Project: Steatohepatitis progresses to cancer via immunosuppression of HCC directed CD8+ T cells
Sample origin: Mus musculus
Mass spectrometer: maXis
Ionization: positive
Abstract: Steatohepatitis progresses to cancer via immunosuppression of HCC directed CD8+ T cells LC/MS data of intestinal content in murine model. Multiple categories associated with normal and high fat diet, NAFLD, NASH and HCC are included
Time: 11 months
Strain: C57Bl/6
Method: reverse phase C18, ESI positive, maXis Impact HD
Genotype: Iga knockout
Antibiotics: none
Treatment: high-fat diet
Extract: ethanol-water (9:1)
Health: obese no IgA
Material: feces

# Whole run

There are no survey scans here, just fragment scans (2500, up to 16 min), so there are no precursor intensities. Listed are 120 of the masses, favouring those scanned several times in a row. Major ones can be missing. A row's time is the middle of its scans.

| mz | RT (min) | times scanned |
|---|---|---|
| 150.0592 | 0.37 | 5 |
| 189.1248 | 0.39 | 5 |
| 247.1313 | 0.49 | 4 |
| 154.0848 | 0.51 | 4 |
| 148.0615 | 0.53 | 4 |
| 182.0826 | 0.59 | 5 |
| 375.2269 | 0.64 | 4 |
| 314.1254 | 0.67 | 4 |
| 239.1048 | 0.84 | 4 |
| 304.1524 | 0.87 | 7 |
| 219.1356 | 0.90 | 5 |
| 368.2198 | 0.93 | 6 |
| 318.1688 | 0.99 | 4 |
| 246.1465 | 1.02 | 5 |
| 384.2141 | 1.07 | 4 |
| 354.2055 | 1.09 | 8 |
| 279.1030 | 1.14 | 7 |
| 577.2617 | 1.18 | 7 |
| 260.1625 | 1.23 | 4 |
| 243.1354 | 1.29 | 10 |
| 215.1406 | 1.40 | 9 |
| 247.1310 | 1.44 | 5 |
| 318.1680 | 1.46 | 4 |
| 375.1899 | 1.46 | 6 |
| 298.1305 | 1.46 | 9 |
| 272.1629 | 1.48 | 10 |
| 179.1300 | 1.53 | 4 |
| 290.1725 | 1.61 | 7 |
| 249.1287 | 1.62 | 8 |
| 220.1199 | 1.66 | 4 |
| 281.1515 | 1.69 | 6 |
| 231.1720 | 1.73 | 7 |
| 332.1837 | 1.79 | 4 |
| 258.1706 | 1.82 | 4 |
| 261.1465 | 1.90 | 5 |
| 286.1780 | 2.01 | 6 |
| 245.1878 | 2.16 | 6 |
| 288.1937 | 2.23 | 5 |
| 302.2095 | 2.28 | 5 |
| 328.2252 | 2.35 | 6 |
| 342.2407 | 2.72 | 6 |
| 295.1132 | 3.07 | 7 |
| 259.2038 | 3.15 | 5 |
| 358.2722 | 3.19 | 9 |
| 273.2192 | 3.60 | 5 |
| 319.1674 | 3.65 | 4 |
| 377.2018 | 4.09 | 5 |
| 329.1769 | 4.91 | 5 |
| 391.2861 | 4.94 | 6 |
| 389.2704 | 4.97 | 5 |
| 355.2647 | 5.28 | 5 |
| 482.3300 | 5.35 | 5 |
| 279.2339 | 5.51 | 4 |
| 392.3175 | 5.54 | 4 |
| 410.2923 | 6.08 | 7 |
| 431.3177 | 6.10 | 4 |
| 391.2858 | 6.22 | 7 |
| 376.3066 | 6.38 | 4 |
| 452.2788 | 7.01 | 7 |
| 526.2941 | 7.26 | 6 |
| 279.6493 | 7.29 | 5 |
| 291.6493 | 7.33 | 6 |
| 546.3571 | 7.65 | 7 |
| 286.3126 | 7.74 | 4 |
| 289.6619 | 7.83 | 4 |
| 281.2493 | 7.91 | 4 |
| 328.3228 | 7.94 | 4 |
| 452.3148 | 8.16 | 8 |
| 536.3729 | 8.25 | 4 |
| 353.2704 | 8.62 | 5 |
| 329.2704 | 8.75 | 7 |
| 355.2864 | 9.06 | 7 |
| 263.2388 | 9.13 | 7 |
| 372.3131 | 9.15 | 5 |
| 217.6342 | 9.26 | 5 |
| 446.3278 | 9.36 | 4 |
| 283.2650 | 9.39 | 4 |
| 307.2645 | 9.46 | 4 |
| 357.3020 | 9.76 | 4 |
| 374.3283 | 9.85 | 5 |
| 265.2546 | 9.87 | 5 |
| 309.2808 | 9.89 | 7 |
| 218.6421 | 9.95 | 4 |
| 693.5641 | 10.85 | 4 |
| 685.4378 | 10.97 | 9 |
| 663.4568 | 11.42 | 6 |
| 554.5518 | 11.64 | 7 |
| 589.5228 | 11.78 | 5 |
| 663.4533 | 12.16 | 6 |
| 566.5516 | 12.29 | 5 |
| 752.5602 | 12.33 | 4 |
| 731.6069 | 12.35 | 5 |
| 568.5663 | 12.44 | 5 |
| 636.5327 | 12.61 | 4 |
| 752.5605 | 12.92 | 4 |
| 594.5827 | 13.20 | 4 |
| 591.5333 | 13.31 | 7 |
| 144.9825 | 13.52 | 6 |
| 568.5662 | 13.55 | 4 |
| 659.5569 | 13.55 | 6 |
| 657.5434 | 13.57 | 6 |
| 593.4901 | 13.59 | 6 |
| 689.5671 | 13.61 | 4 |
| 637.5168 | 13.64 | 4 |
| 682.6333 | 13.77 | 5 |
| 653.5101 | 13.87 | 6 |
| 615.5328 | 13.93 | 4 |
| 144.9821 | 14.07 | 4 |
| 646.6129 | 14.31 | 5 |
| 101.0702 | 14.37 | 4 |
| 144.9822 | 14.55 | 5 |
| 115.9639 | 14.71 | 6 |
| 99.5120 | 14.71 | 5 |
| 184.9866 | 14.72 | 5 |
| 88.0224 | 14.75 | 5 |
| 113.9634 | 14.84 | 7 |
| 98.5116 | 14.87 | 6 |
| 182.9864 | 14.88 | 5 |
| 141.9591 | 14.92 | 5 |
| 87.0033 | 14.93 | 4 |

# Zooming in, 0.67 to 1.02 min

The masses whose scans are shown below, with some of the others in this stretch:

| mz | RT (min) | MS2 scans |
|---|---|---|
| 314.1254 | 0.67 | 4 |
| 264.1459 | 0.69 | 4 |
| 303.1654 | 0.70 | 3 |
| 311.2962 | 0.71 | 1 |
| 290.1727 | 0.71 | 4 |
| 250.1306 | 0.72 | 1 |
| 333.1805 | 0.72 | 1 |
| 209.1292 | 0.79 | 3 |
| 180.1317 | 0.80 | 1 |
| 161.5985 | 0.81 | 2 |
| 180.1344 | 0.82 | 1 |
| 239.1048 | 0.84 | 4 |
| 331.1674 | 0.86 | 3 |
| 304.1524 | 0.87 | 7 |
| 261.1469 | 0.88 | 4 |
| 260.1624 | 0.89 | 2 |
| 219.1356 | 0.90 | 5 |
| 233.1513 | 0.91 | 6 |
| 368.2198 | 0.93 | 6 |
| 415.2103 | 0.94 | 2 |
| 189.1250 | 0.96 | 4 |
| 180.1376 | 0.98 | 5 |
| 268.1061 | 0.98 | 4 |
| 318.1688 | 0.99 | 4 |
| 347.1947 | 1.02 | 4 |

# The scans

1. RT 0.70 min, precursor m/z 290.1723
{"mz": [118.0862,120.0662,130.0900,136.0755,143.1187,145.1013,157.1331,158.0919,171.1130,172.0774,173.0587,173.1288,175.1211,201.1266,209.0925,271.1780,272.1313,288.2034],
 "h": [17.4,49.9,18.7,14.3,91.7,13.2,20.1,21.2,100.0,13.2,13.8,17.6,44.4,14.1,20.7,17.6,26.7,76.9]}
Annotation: Tentative composition C12H24N3O5+. A better scan would help confirm this.
Chance of each structure for C12H23N3O5 [M+H]+:
0.09 Ala-Val-Thr, CC(N)C(=O)NC(C(=O)NC(C(=O)O)C(C)O)C(C)C
0.04 Gly-Ile-Thr, CCC(C)C(NC(=O)CN)C(=O)NC(C(=O)O)C(C)O
0.87 not listed
Peak assignments:
118.0862: C5H12NO2+
120.0662: C4H10NO3+
136.0755: C8H10NO+
143.1187: C7H15N2O+
145.1013: C11H13+
157.1331: C8H17N2O+
158.0919: C6H12N3O2+
171.1130: C8H15N2O2+
173.1288: C8H17N2O2+
209.0925: C10H13N2O3+

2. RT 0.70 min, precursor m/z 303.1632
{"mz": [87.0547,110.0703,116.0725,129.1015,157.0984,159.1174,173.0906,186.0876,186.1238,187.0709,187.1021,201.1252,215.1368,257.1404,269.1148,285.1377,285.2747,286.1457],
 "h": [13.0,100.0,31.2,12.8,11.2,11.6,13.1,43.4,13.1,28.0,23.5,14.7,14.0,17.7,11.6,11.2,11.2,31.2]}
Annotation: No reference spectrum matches. No formula scored well. By mass alone: 159.1174 C12H15+, 87.0547 C3H7N2O+.

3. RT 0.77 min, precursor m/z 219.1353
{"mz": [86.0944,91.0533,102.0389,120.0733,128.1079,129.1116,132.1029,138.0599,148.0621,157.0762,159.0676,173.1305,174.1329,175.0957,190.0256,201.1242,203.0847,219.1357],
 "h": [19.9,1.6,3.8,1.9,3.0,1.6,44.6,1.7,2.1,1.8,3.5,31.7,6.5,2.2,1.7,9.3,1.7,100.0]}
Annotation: The ion is C9H19N2O4+. A better scan would help confirm this.

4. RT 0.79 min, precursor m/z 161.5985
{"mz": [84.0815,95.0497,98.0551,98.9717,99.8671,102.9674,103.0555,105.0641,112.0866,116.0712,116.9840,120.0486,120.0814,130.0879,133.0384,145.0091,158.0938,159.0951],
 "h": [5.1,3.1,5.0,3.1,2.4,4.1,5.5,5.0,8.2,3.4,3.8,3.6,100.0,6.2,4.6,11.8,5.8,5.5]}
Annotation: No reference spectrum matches. No formula scored well.

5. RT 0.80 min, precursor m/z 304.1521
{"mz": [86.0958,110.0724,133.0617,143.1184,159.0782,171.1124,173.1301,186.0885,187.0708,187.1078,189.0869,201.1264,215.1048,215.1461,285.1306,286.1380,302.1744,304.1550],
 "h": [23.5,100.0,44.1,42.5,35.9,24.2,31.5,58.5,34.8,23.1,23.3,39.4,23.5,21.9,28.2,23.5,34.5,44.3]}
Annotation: Tentative composition C12H22N3O6+. A better scan would help confirm this.
Peak assignments:
86.0958: C5H12N+
133.0617: C4H9N2O3+
143.1184: C7H15N2O+
171.1124: C8H15N2O2+
187.0708: C7H11N2O4+
187.1078: C8H15N2O3+
189.0869: C7H13N2O4+
286.1380: C12H20N3O5+

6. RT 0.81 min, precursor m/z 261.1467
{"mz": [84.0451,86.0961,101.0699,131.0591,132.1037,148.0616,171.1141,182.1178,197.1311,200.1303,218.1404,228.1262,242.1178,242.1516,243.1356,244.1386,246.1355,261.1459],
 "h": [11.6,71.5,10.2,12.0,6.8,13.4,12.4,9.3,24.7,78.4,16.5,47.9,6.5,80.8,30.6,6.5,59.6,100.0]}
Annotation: Tentative composition C11H21N2O5+.

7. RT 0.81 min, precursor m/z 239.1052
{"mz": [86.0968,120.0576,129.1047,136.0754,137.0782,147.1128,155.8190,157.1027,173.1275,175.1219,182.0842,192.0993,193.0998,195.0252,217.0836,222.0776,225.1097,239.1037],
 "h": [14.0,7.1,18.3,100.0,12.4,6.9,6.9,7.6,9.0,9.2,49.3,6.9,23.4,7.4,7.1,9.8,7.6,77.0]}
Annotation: Likely formula C11H14N2O4 ([M+H]+, ion C11H15N2O4+).
Chance of each structure for C11H14N2O4 [M+H]+:
0.17 Gly-Tyr, NCC(=O)NC(Cc1ccc(O)cc1)C(=O)O
0.83 not listed
Peak assignments:
86.0968: C5H12N+
136.0754: C8H10NO+
222.0776: C11H12NO4+
239.1037: precursor

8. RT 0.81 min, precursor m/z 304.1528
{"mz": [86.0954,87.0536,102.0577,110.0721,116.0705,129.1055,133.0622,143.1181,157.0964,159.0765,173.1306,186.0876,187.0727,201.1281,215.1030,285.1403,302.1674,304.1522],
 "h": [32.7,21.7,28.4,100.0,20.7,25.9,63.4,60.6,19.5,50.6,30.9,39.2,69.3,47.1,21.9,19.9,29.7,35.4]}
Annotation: Likely formula C12H21N3O6 ([M+H]+, ion C12H22N3O6+). A better scan would help confirm this.
Peak assignments:
86.0954: C5H12N+
110.0721: C5H8N3+
116.0705: C5H10NO2+
133.0622: C4H9N2O3+
143.1181: C7H15N2O+
157.0964: C7H13N2O2+
159.0765: C6H11N2O3+
186.0876: C7H12N3O3+
187.0727: C7H11N2O4+
215.1030: C9H15N2O4+
304.1522: precursor

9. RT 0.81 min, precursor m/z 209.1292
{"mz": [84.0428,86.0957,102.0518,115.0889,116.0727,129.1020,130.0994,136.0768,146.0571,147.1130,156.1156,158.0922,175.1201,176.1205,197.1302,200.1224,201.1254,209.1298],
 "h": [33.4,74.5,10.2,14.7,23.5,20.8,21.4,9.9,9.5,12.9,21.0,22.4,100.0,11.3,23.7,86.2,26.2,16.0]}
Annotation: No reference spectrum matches. No formula scored well. By mass alone: 86.0957 C5H12N+.

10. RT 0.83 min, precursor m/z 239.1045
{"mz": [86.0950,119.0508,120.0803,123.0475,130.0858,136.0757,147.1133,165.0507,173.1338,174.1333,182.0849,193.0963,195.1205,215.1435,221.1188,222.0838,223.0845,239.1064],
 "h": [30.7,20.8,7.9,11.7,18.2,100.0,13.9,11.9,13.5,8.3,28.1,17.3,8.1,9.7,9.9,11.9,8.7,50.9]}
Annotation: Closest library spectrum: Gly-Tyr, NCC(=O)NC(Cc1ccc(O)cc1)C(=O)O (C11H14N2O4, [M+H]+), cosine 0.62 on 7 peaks; too weak to name it. Candidate ion formulas, none certain: C11H15N2O4+ 0.73. Top candidate: [M+H]+ of C11H14N2O4. Under C11H15N2O4+: assigned ions: 193.0963 C10H13N2O2+, 136.0757 C8H10NO+, 130.0858 C6H12NO2+, 120.0803 C8H10N+, 86.0950 C5H12N+.

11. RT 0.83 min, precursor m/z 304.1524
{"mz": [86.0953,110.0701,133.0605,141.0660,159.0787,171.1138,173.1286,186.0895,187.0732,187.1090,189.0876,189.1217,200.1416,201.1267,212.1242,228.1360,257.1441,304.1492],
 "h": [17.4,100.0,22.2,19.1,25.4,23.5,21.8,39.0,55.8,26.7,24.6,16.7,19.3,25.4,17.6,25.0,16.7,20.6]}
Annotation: Likely formula C12H21N3O6 ([M+H]+, ion C12H22N3O6+). A better scan would help confirm this.
Peak assignments:
86.0953: C5H12N+
110.0701: C5H8N3+
133.0605: C4H9N2O3+
141.0660: C6H9N2O2+
171.1138: C8H15N2O2+
173.1286: C8H17N2O2+
187.1090: C8H15N2O3+
189.0876: C7H13N2O4+
189.1217: C8H17N2O3+
212.1242: C6H18N3O5+
304.1492: precursor

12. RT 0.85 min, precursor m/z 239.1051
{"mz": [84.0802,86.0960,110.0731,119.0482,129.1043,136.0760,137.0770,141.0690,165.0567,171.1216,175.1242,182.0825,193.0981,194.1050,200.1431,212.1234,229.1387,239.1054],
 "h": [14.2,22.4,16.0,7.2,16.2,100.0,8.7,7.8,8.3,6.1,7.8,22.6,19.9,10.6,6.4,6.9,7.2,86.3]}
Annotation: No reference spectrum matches. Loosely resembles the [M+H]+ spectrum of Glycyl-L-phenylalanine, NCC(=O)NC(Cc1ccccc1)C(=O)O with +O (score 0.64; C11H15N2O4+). Candidate ion formulas, none certain: C11H15N2O4+ 0.48. Precursor loses CH2O2 to 193.0981. By mass alone: 86.0960 C5H12N+, 84.0802 C5H10N+.

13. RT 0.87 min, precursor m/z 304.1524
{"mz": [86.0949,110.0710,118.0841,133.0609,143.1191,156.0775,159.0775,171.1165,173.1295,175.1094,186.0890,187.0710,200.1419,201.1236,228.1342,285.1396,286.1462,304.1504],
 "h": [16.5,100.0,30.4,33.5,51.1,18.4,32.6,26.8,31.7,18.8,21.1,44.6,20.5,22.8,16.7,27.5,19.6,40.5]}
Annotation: Tentative composition C12H22N3O6+. A better scan would help confirm this.
Peak assignments:
86.0949: C5H12N+
110.0710: C5H8N3+
133.0609: C4H9N2O3+
143.1191: C7H15N2O+
156.0775: C6H10N3O2+
159.0775: C6H11N2O3+
173.1295: C8H17N2O2+
187.0710: C7H11N2O4+
201.1236: C9H17N2O3+
228.1342: C10H18N3O3+
304.1504: precursor

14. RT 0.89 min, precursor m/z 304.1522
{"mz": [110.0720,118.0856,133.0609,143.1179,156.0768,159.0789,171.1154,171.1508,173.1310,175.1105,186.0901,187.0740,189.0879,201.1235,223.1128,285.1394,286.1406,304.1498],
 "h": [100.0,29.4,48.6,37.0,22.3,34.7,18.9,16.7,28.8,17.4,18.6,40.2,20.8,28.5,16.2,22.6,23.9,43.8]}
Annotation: Tentative composition C12H22N3O6+. A better scan would help confirm this.
Peak assignments:
110.0720: C5H8N3+
118.0856: C5H12NO2+
133.0609: C4H9N2O3+
143.1179: C7H15N2O+
156.0768: C6H10N3O2+
189.0879: C7H13N2O4+
201.1235: C9H17N2O3+
286.1406: C12H20N3O5+
304.1498: precursor

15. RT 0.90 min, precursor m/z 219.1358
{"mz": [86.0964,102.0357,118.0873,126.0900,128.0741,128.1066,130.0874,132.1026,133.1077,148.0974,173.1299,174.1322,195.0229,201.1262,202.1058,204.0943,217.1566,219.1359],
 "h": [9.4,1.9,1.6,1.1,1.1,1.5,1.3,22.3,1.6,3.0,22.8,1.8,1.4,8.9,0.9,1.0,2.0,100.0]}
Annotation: [M+H]+ of C9H18N2O4; a weak lead is Serylleucine, CC(C)CC(NC(=O)C(N)CO)C(=O)O or something close to it.
Peak assignments:
86.0964: C5H12N+
118.0873: C5H12NO2+
126.0900: C7H12NO+
128.1066: C7H14NO+
130.0874: C6H12NO2+
132.1026: C6H14NO2+
148.0974: C6H14NO3+
173.1299: C8H17N2O2+
202.1058: C9H16NO4+
219.1359: precursor

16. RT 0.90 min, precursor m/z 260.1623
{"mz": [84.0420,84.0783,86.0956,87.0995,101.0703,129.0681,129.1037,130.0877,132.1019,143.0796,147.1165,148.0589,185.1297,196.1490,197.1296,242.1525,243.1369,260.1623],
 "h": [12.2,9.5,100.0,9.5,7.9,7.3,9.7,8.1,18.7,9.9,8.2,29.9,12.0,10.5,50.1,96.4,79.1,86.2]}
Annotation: Likely formula C11H21N3O4 ([M+H]+, ion C11H22N3O4+). A better scan would help confirm this.
Peak assignments:
86.0956: C5H12N+
101.0703: C4H9N2O+
129.1037: C6H13N2O+
130.0877: C6H12NO2+
132.1019: C6H14NO2+
148.0589: C5H10NO4+
185.1297: C9H17N2O2+
197.1296: C10H17N2O2+
260.1623: precursor

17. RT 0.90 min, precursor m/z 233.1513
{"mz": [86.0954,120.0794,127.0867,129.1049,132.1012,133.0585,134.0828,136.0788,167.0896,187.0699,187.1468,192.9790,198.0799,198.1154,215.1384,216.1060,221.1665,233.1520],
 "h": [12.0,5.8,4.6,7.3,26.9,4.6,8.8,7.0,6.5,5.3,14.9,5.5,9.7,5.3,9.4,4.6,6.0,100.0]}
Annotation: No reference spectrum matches. No formula scored well. Precursor loses H2O to 215.1384. By mass alone: 86.0954 C5H12N+.

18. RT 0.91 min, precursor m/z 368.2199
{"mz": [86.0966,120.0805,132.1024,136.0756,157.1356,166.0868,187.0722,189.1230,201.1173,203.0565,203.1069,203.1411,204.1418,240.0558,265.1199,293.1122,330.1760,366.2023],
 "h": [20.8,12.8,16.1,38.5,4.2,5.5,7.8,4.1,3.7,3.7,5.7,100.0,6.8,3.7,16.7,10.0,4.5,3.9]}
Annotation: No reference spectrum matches. Candidate ion formulas, none certain: C18H30N3O5+ 0.15. By mass alone: 86.0966 C5H12N+.

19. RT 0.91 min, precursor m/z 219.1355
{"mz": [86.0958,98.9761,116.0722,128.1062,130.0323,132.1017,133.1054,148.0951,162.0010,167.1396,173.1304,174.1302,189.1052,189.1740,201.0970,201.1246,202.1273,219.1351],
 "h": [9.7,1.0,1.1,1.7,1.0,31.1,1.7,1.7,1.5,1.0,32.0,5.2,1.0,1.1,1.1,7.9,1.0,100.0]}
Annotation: Likely formula C9H18N2O4 ([M+H]+, ion C9H19N2O4+). Class: Carboxylic acids and derivatives. A better scan would help confirm this.
Chance of each structure for C9H18N2O4 [M+H]+:
0.28 Serylleucine, CC(C)CC(NC(=O)C(N)CO)C(=O)O
0.07 Ser-Ile, CCC(C)C(NC(=O)C(N)CO)C(=O)O
0.65 not listed
Peak assignments:
86.0958: C5H12N+
128.1062: C7H14NO+
132.1017: C6H14NO2+
201.1246: C9H17N2O3+
219.1351: precursor

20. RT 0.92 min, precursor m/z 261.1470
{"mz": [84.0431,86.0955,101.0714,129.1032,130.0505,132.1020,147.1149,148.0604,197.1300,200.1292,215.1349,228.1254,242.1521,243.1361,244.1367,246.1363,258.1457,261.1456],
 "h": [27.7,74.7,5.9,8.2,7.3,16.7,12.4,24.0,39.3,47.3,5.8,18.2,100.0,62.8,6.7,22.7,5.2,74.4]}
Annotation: Tentative composition C11H21N2O5+.
Peak assignments:
84.0431: C4H6NO+
86.0955: C5H12N+
101.0714: C4H9N2O+
129.1032: C6H13N2O+
130.0505: C5H8NO3+
132.1020: C6H14NO2+
148.0604: C5H10NO4+
197.1300: C10H17N2O2+
200.1292: C10H18NO3+
243.1361: C11H19N2O4+
261.1456: precursor

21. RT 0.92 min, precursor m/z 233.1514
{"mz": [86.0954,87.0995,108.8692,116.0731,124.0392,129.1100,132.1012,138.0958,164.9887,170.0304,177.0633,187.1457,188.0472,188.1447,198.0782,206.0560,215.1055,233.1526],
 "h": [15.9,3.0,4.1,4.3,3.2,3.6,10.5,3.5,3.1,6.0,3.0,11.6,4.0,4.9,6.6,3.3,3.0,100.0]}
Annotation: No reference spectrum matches. Candidate ion formulas, none certain: C10H21N2O4+ 0.32. Precursor loses CH2O2 to 187.1457. By mass alone: 86.0954 C5H12N+.

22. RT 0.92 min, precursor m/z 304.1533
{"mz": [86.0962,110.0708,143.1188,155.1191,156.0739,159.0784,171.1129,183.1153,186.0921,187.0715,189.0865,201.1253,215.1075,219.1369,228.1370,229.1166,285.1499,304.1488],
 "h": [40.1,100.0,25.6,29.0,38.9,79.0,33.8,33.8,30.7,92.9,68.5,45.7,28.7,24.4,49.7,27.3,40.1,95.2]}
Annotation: Tentative composition C12H22N3O6+. A better scan would help confirm this.
Peak assignments:
86.0962: C5H12N+
110.0708: C5H8N3+
143.1188: C7H15N2O+
155.1191: C8H15N2O+
171.1129: C8H15N2O2+
187.0715: C7H11N2O4+
189.0865: C7H13N2O4+
229.1166: C10H17N2O4+
304.1488: precursor

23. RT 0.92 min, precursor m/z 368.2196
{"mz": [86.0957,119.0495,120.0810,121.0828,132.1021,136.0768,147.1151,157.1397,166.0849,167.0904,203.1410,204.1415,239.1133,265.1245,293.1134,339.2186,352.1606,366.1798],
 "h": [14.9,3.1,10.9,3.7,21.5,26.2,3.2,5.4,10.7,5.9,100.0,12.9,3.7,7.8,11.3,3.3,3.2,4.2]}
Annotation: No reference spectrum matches. No formula scored well. By mass alone: 120.0810 C8H10N+, 86.0957 C5H12N+.

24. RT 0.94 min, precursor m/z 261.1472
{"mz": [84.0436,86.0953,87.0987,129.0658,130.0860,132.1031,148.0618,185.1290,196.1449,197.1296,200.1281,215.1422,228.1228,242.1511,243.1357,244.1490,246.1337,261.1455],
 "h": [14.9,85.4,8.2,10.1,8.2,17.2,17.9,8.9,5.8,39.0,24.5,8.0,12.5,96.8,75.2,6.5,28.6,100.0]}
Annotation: Tentative composition C11H21N2O5+. A better scan would help confirm this.
Peak assignments:
84.0436: C4H6NO+
86.0953: C5H12N+
129.0658: C5H9N2O2+
130.0860: C6H12NO2+
132.1031: C6H14NO2+
148.0618: C5H10NO4+
185.1290: C9H17N2O2+
197.1296: C10H17N2O2+
200.1281: C10H18NO3+
243.1357: C11H19N2O4+
261.1455: precursor

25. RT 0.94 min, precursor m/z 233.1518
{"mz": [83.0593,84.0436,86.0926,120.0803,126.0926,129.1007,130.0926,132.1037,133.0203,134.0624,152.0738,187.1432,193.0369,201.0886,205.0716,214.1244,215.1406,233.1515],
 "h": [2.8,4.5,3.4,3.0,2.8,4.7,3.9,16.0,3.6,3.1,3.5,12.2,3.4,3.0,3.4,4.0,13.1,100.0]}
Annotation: The ion is C10H21N2O4+. A better scan would help confirm this.

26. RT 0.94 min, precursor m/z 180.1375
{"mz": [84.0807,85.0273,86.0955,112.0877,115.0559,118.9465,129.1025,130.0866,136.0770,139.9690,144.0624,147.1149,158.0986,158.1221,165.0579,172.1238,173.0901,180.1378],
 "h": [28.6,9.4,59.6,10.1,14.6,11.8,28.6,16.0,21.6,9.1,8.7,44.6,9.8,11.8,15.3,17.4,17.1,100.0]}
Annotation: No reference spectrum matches. No formula scored well. By mass alone: 86.0955 C5H12N+, 84.0807 C5H10N+.

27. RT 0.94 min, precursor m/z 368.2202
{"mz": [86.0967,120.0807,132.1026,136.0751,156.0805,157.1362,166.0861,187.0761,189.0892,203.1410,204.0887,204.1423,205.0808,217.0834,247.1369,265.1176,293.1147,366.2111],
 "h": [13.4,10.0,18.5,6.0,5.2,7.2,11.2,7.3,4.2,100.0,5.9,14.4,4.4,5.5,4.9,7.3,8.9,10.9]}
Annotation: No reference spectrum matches. No formula scored well. By mass alone: 120.0807 C8H10N+, 86.0967 C5H12N+.

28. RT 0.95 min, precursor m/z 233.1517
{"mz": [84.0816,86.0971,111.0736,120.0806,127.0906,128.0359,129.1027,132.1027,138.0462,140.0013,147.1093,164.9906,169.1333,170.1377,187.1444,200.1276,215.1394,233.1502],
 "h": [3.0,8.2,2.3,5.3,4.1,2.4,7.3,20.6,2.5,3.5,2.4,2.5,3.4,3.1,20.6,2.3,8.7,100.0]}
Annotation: Likely formula C10H20N2O4 ([M+H]+, ion C10H21N2O4+).
Chance of each structure for C10H20N2O4 [M+H]+:
0.07 2-[(3-amino-2-hydroxybutanoyl)amino]-4-methylpentanoic acid, CC(C)CC(NC(=O)C(O)C(C)N)C(=O)O
0.04 Threonylleucine, CC(C)CC(NC(=O)C(N)C(C)O)C(=O)O
0.89 not listed
Peak assignments:
84.0816: C5H10N+
86.0971: C5H12N+
120.0806: C8H10N+
129.1027: C6H13N2O+
132.1027: C6H14NO2+
169.1333: C9H17N2O+
187.1444: C9H19N2O2+
215.1394: C10H19N2O3+
233.1502: precursor

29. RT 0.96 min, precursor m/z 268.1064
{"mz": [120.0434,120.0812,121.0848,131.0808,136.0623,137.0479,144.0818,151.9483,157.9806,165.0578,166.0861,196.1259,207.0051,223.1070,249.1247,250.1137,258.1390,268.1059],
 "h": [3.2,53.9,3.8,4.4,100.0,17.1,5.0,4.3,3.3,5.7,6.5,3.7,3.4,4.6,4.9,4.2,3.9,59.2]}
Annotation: Likely Adenosine, Nc1ncnc2c1ncn2C1OC(CO)C(O)C1O (C10H13N5O4, [M+H]+). Class: Purine nucleosides.
Chance of each structure for C10H13N5O4 [M+H]+:
0.79 Adenosine, Nc1ncnc2c1ncn2C1OC(CO)C(O)C1O
0.21 not listed
Peak assignments:
120.0812: C8H10N+
131.0808: C5H11N2O2+
136.0623: C5H6N5+ protonated adenine
268.1059: precursor

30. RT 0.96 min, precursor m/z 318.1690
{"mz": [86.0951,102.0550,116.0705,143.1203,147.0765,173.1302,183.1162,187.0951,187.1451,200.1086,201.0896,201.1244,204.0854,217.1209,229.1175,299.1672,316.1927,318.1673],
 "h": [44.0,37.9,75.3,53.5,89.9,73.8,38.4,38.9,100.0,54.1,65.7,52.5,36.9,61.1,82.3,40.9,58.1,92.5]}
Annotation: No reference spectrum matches. No formula scored well. By mass alone: 116.0705 C5H10NO2+, 102.0550 C4H8NO2+, 86.0951 C5H12N+.

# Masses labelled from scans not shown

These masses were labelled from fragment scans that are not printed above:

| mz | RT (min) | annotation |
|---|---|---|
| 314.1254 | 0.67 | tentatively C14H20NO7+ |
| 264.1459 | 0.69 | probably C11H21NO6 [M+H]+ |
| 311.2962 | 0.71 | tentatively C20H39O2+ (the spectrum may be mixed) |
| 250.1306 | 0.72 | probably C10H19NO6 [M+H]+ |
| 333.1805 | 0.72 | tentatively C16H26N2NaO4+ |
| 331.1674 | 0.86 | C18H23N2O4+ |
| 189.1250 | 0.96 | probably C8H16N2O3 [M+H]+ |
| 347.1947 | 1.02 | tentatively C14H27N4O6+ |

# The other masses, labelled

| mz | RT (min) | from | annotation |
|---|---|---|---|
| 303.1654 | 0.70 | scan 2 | no label |
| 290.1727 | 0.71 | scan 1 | tentatively C12H24N3O5+ |
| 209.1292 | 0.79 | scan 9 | no label |
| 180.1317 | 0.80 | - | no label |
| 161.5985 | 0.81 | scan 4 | no label |
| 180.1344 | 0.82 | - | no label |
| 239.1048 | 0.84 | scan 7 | probably C11H14N2O4 [M+H]+ |
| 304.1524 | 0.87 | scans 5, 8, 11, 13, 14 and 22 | probably C12H21N3O6 [M+H]+ |
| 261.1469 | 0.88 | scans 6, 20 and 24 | tentatively C11H21N2O5+ |
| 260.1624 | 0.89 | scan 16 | probably C11H21N3O4 [M+H]+ |
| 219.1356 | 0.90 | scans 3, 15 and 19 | tentatively Serylleucine or an isomer, C9H18N2O4 [M+H]+ |
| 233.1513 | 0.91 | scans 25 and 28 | probably C10H20N2O4 [M+H]+ |
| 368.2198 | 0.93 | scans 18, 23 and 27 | no label |
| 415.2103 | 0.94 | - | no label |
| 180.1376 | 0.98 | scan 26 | no label |
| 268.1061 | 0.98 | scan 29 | likely Adenosine, C10H13N5O4 [M+H]+ |
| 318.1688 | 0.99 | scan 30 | no label |